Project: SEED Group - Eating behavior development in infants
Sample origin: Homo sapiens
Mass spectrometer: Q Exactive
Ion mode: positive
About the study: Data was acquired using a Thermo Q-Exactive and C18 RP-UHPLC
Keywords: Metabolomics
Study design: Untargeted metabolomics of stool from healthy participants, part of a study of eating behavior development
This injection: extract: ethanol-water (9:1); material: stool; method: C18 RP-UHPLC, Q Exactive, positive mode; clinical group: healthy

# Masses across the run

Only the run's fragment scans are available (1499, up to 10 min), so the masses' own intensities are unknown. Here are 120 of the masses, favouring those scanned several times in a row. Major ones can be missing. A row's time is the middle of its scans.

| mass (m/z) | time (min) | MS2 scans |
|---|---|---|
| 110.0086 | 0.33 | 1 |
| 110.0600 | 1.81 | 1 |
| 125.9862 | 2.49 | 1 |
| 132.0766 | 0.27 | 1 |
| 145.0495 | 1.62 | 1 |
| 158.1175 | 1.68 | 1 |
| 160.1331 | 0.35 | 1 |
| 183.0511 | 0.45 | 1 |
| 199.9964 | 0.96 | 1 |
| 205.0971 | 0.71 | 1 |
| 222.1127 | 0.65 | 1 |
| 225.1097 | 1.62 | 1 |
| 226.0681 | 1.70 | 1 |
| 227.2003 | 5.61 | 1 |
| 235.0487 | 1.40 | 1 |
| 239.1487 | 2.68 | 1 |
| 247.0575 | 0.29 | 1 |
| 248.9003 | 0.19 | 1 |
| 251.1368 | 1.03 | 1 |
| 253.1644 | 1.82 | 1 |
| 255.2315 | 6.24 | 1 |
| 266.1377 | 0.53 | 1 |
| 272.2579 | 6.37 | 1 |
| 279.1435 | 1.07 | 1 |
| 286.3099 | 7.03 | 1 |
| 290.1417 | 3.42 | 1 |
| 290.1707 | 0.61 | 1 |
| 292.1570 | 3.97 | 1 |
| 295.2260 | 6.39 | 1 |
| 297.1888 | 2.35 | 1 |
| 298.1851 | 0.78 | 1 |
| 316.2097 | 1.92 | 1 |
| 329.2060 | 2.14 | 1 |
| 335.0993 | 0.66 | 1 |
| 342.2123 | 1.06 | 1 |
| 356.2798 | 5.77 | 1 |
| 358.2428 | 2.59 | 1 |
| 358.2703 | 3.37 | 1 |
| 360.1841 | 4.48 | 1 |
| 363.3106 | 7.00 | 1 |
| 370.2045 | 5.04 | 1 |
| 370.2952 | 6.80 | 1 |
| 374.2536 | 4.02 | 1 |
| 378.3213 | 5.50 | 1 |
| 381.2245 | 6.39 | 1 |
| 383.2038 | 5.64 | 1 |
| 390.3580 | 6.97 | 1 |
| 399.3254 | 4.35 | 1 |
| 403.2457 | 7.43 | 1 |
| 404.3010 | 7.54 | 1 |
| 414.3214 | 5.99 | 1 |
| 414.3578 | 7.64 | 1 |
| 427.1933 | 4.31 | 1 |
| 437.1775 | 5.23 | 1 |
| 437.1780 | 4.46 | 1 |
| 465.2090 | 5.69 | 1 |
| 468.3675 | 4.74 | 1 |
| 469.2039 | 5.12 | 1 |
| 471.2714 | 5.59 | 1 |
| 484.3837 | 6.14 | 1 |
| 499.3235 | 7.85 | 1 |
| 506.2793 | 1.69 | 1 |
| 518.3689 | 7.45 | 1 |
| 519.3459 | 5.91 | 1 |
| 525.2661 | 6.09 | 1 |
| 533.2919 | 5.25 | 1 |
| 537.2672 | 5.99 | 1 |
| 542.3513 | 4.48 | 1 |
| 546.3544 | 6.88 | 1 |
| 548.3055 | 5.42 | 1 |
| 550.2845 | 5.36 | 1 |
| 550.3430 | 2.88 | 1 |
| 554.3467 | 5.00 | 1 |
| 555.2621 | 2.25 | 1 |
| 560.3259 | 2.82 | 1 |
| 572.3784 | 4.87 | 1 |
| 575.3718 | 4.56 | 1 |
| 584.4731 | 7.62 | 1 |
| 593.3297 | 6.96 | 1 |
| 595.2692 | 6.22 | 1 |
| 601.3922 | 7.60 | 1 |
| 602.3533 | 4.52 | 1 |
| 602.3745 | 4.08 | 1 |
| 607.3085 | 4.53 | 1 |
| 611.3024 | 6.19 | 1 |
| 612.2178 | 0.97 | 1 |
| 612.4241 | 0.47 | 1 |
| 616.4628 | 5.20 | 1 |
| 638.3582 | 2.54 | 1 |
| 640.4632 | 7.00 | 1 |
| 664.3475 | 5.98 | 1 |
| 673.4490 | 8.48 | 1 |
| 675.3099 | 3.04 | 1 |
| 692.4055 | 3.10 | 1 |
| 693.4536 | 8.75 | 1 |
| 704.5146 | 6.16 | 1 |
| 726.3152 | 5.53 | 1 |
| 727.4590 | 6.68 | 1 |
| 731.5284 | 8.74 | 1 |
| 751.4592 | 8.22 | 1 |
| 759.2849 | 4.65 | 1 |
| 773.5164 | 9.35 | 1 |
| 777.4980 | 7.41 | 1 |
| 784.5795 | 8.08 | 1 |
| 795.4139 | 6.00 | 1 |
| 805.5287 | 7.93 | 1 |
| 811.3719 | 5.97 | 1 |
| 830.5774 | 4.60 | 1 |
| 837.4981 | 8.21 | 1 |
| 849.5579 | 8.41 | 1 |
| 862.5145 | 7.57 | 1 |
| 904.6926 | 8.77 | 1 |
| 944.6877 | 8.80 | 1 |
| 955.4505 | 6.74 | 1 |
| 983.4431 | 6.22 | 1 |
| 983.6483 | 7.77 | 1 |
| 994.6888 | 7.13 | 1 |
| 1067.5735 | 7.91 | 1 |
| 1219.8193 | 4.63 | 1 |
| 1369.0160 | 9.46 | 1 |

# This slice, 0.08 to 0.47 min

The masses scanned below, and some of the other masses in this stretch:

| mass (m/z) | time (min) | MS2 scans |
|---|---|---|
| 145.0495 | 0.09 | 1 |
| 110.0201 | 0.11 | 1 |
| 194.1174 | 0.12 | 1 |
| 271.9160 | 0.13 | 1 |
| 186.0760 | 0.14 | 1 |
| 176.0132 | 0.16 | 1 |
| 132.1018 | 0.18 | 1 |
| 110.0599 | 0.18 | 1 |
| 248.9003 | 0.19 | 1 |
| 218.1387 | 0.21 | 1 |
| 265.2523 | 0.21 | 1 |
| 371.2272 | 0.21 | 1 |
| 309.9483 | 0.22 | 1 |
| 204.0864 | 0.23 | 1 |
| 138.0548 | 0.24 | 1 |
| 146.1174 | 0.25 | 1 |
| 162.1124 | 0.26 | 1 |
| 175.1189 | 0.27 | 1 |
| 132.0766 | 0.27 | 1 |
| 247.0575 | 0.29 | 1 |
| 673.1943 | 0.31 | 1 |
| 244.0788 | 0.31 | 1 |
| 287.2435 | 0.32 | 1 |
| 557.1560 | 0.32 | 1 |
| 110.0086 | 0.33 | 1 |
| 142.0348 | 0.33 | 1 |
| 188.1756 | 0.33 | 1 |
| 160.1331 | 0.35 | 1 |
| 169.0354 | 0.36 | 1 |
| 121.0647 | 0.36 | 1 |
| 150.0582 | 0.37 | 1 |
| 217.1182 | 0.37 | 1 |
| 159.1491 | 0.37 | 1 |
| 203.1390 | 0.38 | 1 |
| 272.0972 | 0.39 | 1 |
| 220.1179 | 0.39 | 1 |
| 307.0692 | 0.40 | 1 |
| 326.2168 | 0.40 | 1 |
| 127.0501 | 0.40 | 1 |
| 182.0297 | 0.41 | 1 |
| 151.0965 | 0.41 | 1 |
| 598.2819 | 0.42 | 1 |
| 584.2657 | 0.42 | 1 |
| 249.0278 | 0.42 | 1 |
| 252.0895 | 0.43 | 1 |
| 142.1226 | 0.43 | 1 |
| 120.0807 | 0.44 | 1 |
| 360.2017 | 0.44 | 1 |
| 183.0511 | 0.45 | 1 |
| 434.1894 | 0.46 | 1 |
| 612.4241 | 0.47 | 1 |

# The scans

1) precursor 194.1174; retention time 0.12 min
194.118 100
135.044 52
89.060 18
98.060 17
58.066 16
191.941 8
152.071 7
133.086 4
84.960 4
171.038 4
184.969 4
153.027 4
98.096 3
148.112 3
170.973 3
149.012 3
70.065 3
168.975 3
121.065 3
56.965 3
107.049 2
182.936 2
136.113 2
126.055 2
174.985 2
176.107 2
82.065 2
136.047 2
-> The ion is C11H16NO2+. Estimated probability 0.99.
Possible structures for C11H16NO2 [M]+ (probability):
- C[N+](C)(C)CC(=O)c1ccc(O)cc1 (in silico), p=0.06
- (4-carboxyphenyl)methyl-trimethylazanium, C[N+](C)(C)Cc1ccc(C(=O)O)cc1, p=0.04
- something else, p=0.90
Annotated peaks:
- 58.066 = C3H8N+
- 70.065 = C4H8N+
- 98.060 = C5H8NO+
- 98.096 = C6H12N+
- 107.049 = C7H7O+
- 121.065 = C8H9O+
- 126.055 = C6H8NO2+
- 135.044 = C8H7O2+
- 136.113 = C9H14N+
- 148.112 = C10H14N+
- 152.071 = C8H10NO2+
- 194.118 = C11H16NO2+ (precursor)

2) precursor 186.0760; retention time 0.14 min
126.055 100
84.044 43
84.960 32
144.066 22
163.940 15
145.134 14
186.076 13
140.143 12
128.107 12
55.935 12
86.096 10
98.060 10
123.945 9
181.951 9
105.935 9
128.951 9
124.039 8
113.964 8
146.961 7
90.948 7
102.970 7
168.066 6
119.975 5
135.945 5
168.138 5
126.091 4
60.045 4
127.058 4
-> The ion is C8H12NO4+. Estimated probability 1.00.
Possible structures for C8H13NO5 [M+H-H2O]+ (probability):
- CC(=O)NC1C2OCC(O2)C(O)C1O, p=0.17
- something else, p=0.83
Annotated peaks:
- 60.045 = C2H6NO+
- 84.044 = C4H6NO+
- 86.096 = C5H12N+
- 98.060 = C5H8NO+
- 124.039 = C6H6NO2+
- 126.055 = C6H8NO2+
- 144.066 = C6H10NO3+
- 168.066 = C8H10NO3+
- 186.076 = C8H12NO4+ (precursor)

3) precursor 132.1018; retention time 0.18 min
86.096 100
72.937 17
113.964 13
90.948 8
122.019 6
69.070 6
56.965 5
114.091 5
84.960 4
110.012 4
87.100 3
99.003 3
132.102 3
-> Likely formula C6H13NO2 ([M+H]+, ion C6H14NO2+). Estimated probability 0.98. Likely class: Carboxylic acids and derivatives.
Possible structures for C6H13NO2 [M+H]+ (probability):
- Leucine, CC(C)CC(N)C(=O)O, p=0.25
- Isoleucine, CCC(C)C(N)C(=O)O, p=0.12
- Norleucine, CCCCC(N)C(=O)O, p=0.05
- something else, p=0.58
Annotated peaks:
- 69.070 = C5H9+
- 86.096 = C5H12N+
- 114.091 = C6H12NO+
- 132.102 = C6H14NO2+ (precursor)

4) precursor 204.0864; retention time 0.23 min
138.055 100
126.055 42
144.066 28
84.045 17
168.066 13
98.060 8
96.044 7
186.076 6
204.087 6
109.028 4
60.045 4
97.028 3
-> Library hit: N-acetylglucosamine; C8H15NO6; [M+H-H2O]+; C1(O)OC(CO)C(O)C(O)C1NC(C)=O. Alternative with the same formula: N-Acetyl-D-Mannosamine (CC(O)=NC(C=O)C(O)C(O)C(O)CO). (Organooxygen compounds).
Annotated peaks:
- 60.045 = C2H6NO+
- 84.045 = C4H6NO+
- 96.044 = C5H6NO+
- 97.028 = C5H5O2+
- 98.060 = C5H8NO+
- 109.028 = C6H5O2+
- 126.055 = C6H8NO2+
- 138.055 = C7H8NO2+
- 144.066 = C6H10NO3+
- 168.066 = C8H10NO3+
- 186.076 = C8H12NO4+
- 204.087 = C8H14NO5+ (precursor)

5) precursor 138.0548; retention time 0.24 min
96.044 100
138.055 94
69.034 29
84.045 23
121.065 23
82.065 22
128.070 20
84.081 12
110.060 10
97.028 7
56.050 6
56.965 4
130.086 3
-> The ion is C7H8NO2+. May be an in-source fragment. Estimated probability 1.00.
Annotated peaks:
- 56.050 = C3H6N+
- 69.034 = C4H5O+
- 82.065 = C5H8N+
- 84.045 = C4H6NO+
- 96.044 = C5H6NO+
- 97.028 = C5H5O2+
- 110.060 = C6H8NO+
- 138.055 = C7H8NO2+ (precursor)

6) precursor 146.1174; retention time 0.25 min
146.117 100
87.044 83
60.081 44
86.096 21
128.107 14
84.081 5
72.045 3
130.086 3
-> The ion is C7H16NO2+. Estimated probability 1.00.
Annotated peaks:
- 60.081 = C3H10N+
- 84.081 = C5H10N+
- 86.096 = C5H12N+
- 87.044 = C4H7O2+
- 128.107 = C7H14NO+
- 146.117 = C7H16NO2+ (precursor)

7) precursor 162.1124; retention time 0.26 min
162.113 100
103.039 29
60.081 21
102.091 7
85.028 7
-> The ion is C7H16NO3+. Estimated probability 1.00.
Annotated peaks:
- 60.081 = C3H10N+
- 85.028 = C4H5O2+
- 102.091 = C5H12NO+
- 103.039 = C4H7O3+
- 162.113 = C7H16NO3+ (precursor)

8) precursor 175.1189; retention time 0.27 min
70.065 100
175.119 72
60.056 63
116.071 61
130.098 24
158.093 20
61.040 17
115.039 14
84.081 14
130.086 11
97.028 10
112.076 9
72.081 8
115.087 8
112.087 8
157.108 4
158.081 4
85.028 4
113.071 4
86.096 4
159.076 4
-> Level 3: C6H14N4O2 | [M+H]+ | Arginine or isomer | N=C(N)NCCCC(N)C(=O)O.
Annotated peaks:
- 70.065 = C4H8N+
- 72.081 = C4H10N+
- 112.087 = C5H10N3+
- 113.071 = C5H9N2O+
- 115.087 = C5H11N2O+
- 116.071 = C5H10NO2+
- 130.098 = C5H12N3O+
- 157.108 = C6H13N4O+
- 158.093 = C6H12N3O2+
- 175.119 = C6H15N4O2+ (precursor)

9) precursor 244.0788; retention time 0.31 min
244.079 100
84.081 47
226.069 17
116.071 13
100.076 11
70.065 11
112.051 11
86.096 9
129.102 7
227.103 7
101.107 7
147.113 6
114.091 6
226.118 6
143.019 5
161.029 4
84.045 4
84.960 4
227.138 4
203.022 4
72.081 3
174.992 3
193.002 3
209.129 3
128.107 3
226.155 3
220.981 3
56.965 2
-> Likely formula C8H15NO6 ([M+Na]+, ion C8H15NNaO6+). Estimated probability 0.92.
Possible structures for C8H15NO6 [M+Na]+ (probability):
- N-Acetyl-D-Mannosamine, CC(=O)NC(C=O)C(O)C(O)C(O)CO, p=0.18
- N-acetylglucosamine, CC(=O)NC1C(O)OC(CO)C(O)C1O, p=0.10
- something else, p=0.72
Annotated peaks:
- 70.065 = C4H8N+
- 72.081 = C4H10N+
- 84.045 = C4H6NO+
- 84.081 = C5H10N+
- 86.096 = C5H12N+
- 100.076 = C5H10NO+
- 114.091 = C6H12NO+
- 116.071 = C5H10NO2+
- 226.069 = C8H13NNaO5+
- 244.079 = C8H15NNaO6+ (precursor)

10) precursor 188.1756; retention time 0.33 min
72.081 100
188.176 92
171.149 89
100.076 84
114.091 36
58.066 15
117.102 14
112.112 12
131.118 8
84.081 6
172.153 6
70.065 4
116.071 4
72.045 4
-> [M+H]+ of C9H21N3O: N8-Acetylspermidine, CC(=O)NCCCCNCCCN. Estimated probability 0.94.
Possible structures for C9H21N3O [M+H]+ (probability):
- N8-Acetylspermidine, CC(=O)NCCCCNCCCN, p=0.94
- something else, p=0.06
Annotated peaks:
- 58.066 = C3H8N+
- 70.065 = C4H8N+
- 72.081 = C4H10N+
- 84.081 = C5H10N+
- 100.076 = C5H10NO+
- 112.112 = C7H14N+
- 114.091 = C6H12NO+
- 117.102 = C5H13N2O+
- 131.118 = C6H15N2O+
- 171.149 = C9H19N2O+
- 188.176 = C9H22N3O+ (precursor)

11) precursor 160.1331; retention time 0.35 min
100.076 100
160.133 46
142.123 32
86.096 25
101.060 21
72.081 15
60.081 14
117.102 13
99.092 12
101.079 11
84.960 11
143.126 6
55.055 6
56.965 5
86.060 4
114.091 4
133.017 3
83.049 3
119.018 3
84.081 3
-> The ion is C8H18NO2+. Estimated probability 0.99.
Annotated peaks:
- 55.055 = C4H7+
- 60.081 = C3H10N+
- 72.081 = C4H10N+
- 86.096 = C5H12N+
- 100.076 = C5H10NO+
- 101.060 = C5H9O2+
- 142.123 = C8H16NO+
- 160.133 = C8H18NO2+ (precursor)

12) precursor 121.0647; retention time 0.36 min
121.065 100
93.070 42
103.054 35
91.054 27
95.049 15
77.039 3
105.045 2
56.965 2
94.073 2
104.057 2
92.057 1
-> The ion is C8H9O+. Estimated probability 1.00.
Annotated peaks:
- 77.039 = C6H5+
- 91.054 = C7H7+
- 93.070 = C7H9+
- 95.049 = C6H7O+
- 103.054 = C8H7+
- 121.065 = C8H9O+ (precursor)

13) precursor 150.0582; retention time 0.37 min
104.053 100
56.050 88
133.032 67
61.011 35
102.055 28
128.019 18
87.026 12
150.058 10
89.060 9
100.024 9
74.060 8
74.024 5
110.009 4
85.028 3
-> Neutral formula C5H11NO2S ([M+H]+); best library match Methionine, SMILES CSCCC(N)C(=O)O. (Carboxylic acids and derivatives).
Annotated peaks:
- 56.050 = C3H6N+
- 61.011 = C2H5S+
- 74.024 = C2H4NO2+
- 74.060 = C3H8NO+
- 85.028 = C4H5O2+
- 87.026 = C4H7S+
- 102.055 = C4H8NO2+
- 104.053 = C4H10NS+
- 133.032 = C5H9O2S+
- 150.058 = C5H12NO2S+ (precursor)

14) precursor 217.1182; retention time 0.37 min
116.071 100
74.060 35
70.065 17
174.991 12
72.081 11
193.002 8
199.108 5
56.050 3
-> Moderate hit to H-thr-pro-oh, CC(O)C(N)C(=O)N1CCCC1C(=O)O; C9H16N2O4 as [M+H]+. The formula is firmer than the structure. Compound class: Carboxylic acids and derivatives.
Annotated peaks:
- 56.050 = C3H6N+
- 70.065 = C4H8N+
- 72.081 = C4H10N+
- 74.060 = C3H8NO+
- 116.071 = C5H10NO2+
- 199.108 = C9H15N2O3+

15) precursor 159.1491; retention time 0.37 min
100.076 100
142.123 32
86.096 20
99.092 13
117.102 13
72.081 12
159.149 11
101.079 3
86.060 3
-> Likely formula C8H18N2O ([M+H]+, ion C8H19N2O+). Estimated probability 0.92. Likely class: Carboxylic acids and derivatives.
Possible structures for C8H18N2O [M+H]+ (probability):
- C3:0 Cadaverine, CCC(=O)NCCCCCN, p=0.37
- something else, p=0.63
Annotated peaks:
- 72.081 = C4H10N+
- 86.096 = C5H12N+
- 99.092 = C5H11N2+
- 100.076 = C5H10NO+
- 117.102 = C5H13N2O+
- 142.123 = C8H16NO+
- 159.149 = C8H19N2O+ (precursor)

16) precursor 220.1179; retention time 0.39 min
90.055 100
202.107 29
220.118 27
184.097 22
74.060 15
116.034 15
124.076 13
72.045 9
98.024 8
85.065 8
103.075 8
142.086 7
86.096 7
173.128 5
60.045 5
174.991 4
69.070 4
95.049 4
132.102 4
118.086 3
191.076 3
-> pantothenic acid, C9H17NO5, [M+H]+, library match (level 2). SMILES CC(C)(CO)C(O)C(=O)NCCC(=O)O. Belongs to Organic oxygen compounds > Organooxygen compounds.
Annotated peaks:
- 69.070 = C5H9+
- 72.045 = C3H6NO+
- 85.065 = C5H9O+
- 86.096 = C5H12N+
- 90.055 = C3H8NO2+
- 95.049 = C6H7O+
- 98.024 = C4H4NO2+
- 103.075 = C5H11O2+
- 116.034 = C4H6NO3+
- 124.076 = C7H10NO+
- 142.086 = C7H12NO2+
- 184.097 = C9H14NO3+
- 202.107 = C9H16NO4+
- 220.118 = C9H18NO5+ (precursor)

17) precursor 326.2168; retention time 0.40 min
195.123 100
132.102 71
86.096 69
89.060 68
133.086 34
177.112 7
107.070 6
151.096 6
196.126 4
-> The ion is C14H32NO7+. This ion alone may not settle the call. Estimated probability 0.90.
Annotated peaks:
- 86.096 = C5H12N+
- 89.060 = C4H9O2+
- 107.070 = C4H11O3+
- 132.102 = C6H14NO2+
- 151.096 = C6H15O4+
- 177.112 = C8H17O4+
- 195.123 = C8H19O5+

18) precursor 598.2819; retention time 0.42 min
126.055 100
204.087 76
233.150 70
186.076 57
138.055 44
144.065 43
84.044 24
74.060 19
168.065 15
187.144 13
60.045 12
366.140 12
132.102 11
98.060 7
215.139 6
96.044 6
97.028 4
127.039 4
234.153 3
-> Likely formula C24H43N3O14 ([M+H]+, ion C24H44N3O14+). Estimated probability 1.00. Likely class: Organooxygen compounds.
Possible structures for C24H43N3O14 [M+H]+ (probability):
- CCC(C)C(NC(=O)C(N)C(C)OC1OC(CO)C(O)C(OC2OC(CO)C(O)C(O)C2O)C1NC(C)=O)C(=O)O (in silico), p=0.08
- CC(=O)NC1C(OC(C)C(N)C(=O)NC(CC(C)C)C(=O)O)OC(CO)C(O)C1OC1OC(CO)C(O)C(O)C1O (in silico), p=0.04
- something else, p=0.88
Annotated peaks:
- 60.045 = C2H6NO+
- 74.060 = C3H8NO+
- 84.044 = C4H6NO+
- 96.044 = C5H6NO+
- 97.028 = C5H5O2+
- 98.060 = C5H8NO+
- 126.055 = C6H8NO2+
- 127.039 = C6H7O3+
- 132.102 = C6H14NO2+
- 138.055 = C7H8NO2+
- 144.065 = C6H10NO3+
- 168.065 = C8H10NO3+
- 186.076 = C8H12NO4+
- 187.144 = C9H19N2O2+
- 204.087 = C8H14NO5+
- 215.139 = C10H19N2O3+
- 233.150 = C10H21N2O4+
- 366.140 = C14H24NO10+

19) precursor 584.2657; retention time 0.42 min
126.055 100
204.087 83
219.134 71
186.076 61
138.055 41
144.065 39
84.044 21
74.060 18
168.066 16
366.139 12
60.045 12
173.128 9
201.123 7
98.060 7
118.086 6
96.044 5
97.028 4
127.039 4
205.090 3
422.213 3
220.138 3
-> Likely formula C23H41N3O14 ([M+H]+, ion C23H42N3O14+). Estimated probability 0.97.
Annotated peaks:
- 60.045 = C2H6NO+
- 74.060 = C3H8NO+
- 84.044 = C4H6NO+
- 96.044 = C5H6NO+
- 97.028 = C5H5O2+
- 98.060 = C5H8NO+
- 118.086 = C5H12NO2+
- 126.055 = C6H8NO2+
- 138.055 = C7H8NO2+
- 144.065 = C6H10NO3+
- 168.066 = C8H10NO3+
- 173.128 = C8H17N2O2+
- 186.076 = C8H12NO4+
- 201.123 = C9H17N2O3+
- 204.087 = C8H14NO5+
- 219.134 = C9H19N2O4+
- 366.139 = C14H24NO10+

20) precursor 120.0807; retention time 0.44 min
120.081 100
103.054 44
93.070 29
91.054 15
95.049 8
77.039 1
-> The ion is C8H10N+. Estimated probability 1.00.
Annotated peaks:
- 91.054 = C7H7+
- 93.070 = C7H9+
- 103.054 = C8H7+
- 120.081 = C8H10N+ (precursor)

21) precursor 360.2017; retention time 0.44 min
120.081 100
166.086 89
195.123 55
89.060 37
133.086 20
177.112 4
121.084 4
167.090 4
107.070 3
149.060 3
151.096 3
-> Formula only (level 4): ion C17H30NO7+; adduct uncertain.
Annotated peaks:
- 89.060 = C4H9O2+
- 166.086 = C9H12NO2+
- 177.112 = C8H17O4+
- 195.123 = C8H19O5+

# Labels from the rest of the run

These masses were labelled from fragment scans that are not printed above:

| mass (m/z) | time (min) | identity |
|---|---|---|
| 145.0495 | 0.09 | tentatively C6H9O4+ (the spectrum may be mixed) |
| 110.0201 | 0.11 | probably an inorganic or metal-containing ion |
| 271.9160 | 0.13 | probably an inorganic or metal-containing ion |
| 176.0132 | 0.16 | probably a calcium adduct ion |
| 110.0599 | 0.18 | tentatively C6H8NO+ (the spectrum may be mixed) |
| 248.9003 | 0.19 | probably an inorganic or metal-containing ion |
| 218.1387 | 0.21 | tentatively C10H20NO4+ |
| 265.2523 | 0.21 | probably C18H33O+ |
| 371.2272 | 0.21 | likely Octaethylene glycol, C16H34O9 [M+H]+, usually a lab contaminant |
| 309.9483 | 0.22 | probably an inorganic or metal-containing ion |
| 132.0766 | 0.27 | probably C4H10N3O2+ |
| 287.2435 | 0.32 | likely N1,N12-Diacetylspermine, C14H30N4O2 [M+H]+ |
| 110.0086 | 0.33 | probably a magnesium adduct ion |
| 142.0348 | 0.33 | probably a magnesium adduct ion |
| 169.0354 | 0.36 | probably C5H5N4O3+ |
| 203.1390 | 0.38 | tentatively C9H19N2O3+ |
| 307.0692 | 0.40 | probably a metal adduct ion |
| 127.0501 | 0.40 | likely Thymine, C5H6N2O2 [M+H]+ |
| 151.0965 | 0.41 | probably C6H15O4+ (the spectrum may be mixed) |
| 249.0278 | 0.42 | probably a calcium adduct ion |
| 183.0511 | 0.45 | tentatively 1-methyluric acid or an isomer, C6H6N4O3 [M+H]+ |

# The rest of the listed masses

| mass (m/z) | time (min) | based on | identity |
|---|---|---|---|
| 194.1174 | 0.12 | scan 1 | C11H16NO2+ |
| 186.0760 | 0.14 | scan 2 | C8H12NO4+ |
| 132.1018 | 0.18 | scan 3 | probably C6H13NO2 [M+H]+ |
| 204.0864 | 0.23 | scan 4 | putatively N-acetylglucosamine or an isomer, C8H15NO6 [M+H-H2O]+ |
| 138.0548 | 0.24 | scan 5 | C7H8NO2+ |
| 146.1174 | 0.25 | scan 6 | C7H16NO2+ |
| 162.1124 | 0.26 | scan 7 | C7H16NO3+ |
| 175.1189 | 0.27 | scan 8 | tentatively Arginine or an isomer, C6H14N4O2 [M+H]+ |
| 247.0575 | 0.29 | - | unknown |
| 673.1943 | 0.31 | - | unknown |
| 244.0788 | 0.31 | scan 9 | probably C8H15NO6 [M+Na]+ |
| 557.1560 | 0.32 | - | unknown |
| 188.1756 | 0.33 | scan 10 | N8-Acetylspermidine, C9H21N3O [M+H]+ |
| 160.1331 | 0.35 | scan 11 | C8H18NO2+ |
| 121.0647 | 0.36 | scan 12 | C8H9O+ |
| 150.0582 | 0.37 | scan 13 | putatively Methionine, C5H11NO2S [M+H]+ |
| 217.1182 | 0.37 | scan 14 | tentatively H-thr-pro-oh or an isomer, C9H16N2O4 [M+H]+ |
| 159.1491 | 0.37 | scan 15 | probably C8H18N2O [M+H]+ |
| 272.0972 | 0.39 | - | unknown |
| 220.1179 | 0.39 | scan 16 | putatively pantothenic acid, C9H17NO5 [M+H]+ |
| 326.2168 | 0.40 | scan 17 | probably C14H32NO7+ |
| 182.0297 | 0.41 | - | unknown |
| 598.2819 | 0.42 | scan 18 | probably C24H43N3O14 [M+H]+ |
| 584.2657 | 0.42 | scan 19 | probably C23H41N3O14 [M+H]+ |
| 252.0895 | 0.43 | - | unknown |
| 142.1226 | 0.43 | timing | probably [M+H-NH3]+ of the molecule that gives 159.1491 (C8H18N2O) |
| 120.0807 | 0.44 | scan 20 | C8H10N+ |
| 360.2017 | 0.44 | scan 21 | C17H30NO7+ |
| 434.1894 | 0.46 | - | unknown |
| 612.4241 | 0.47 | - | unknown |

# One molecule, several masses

- At 0.37 min, 2 masses probably come from one molecule, C8H18N2O: 159.1491 [M+H]+ and 142.1226 [M+H-NH3]+.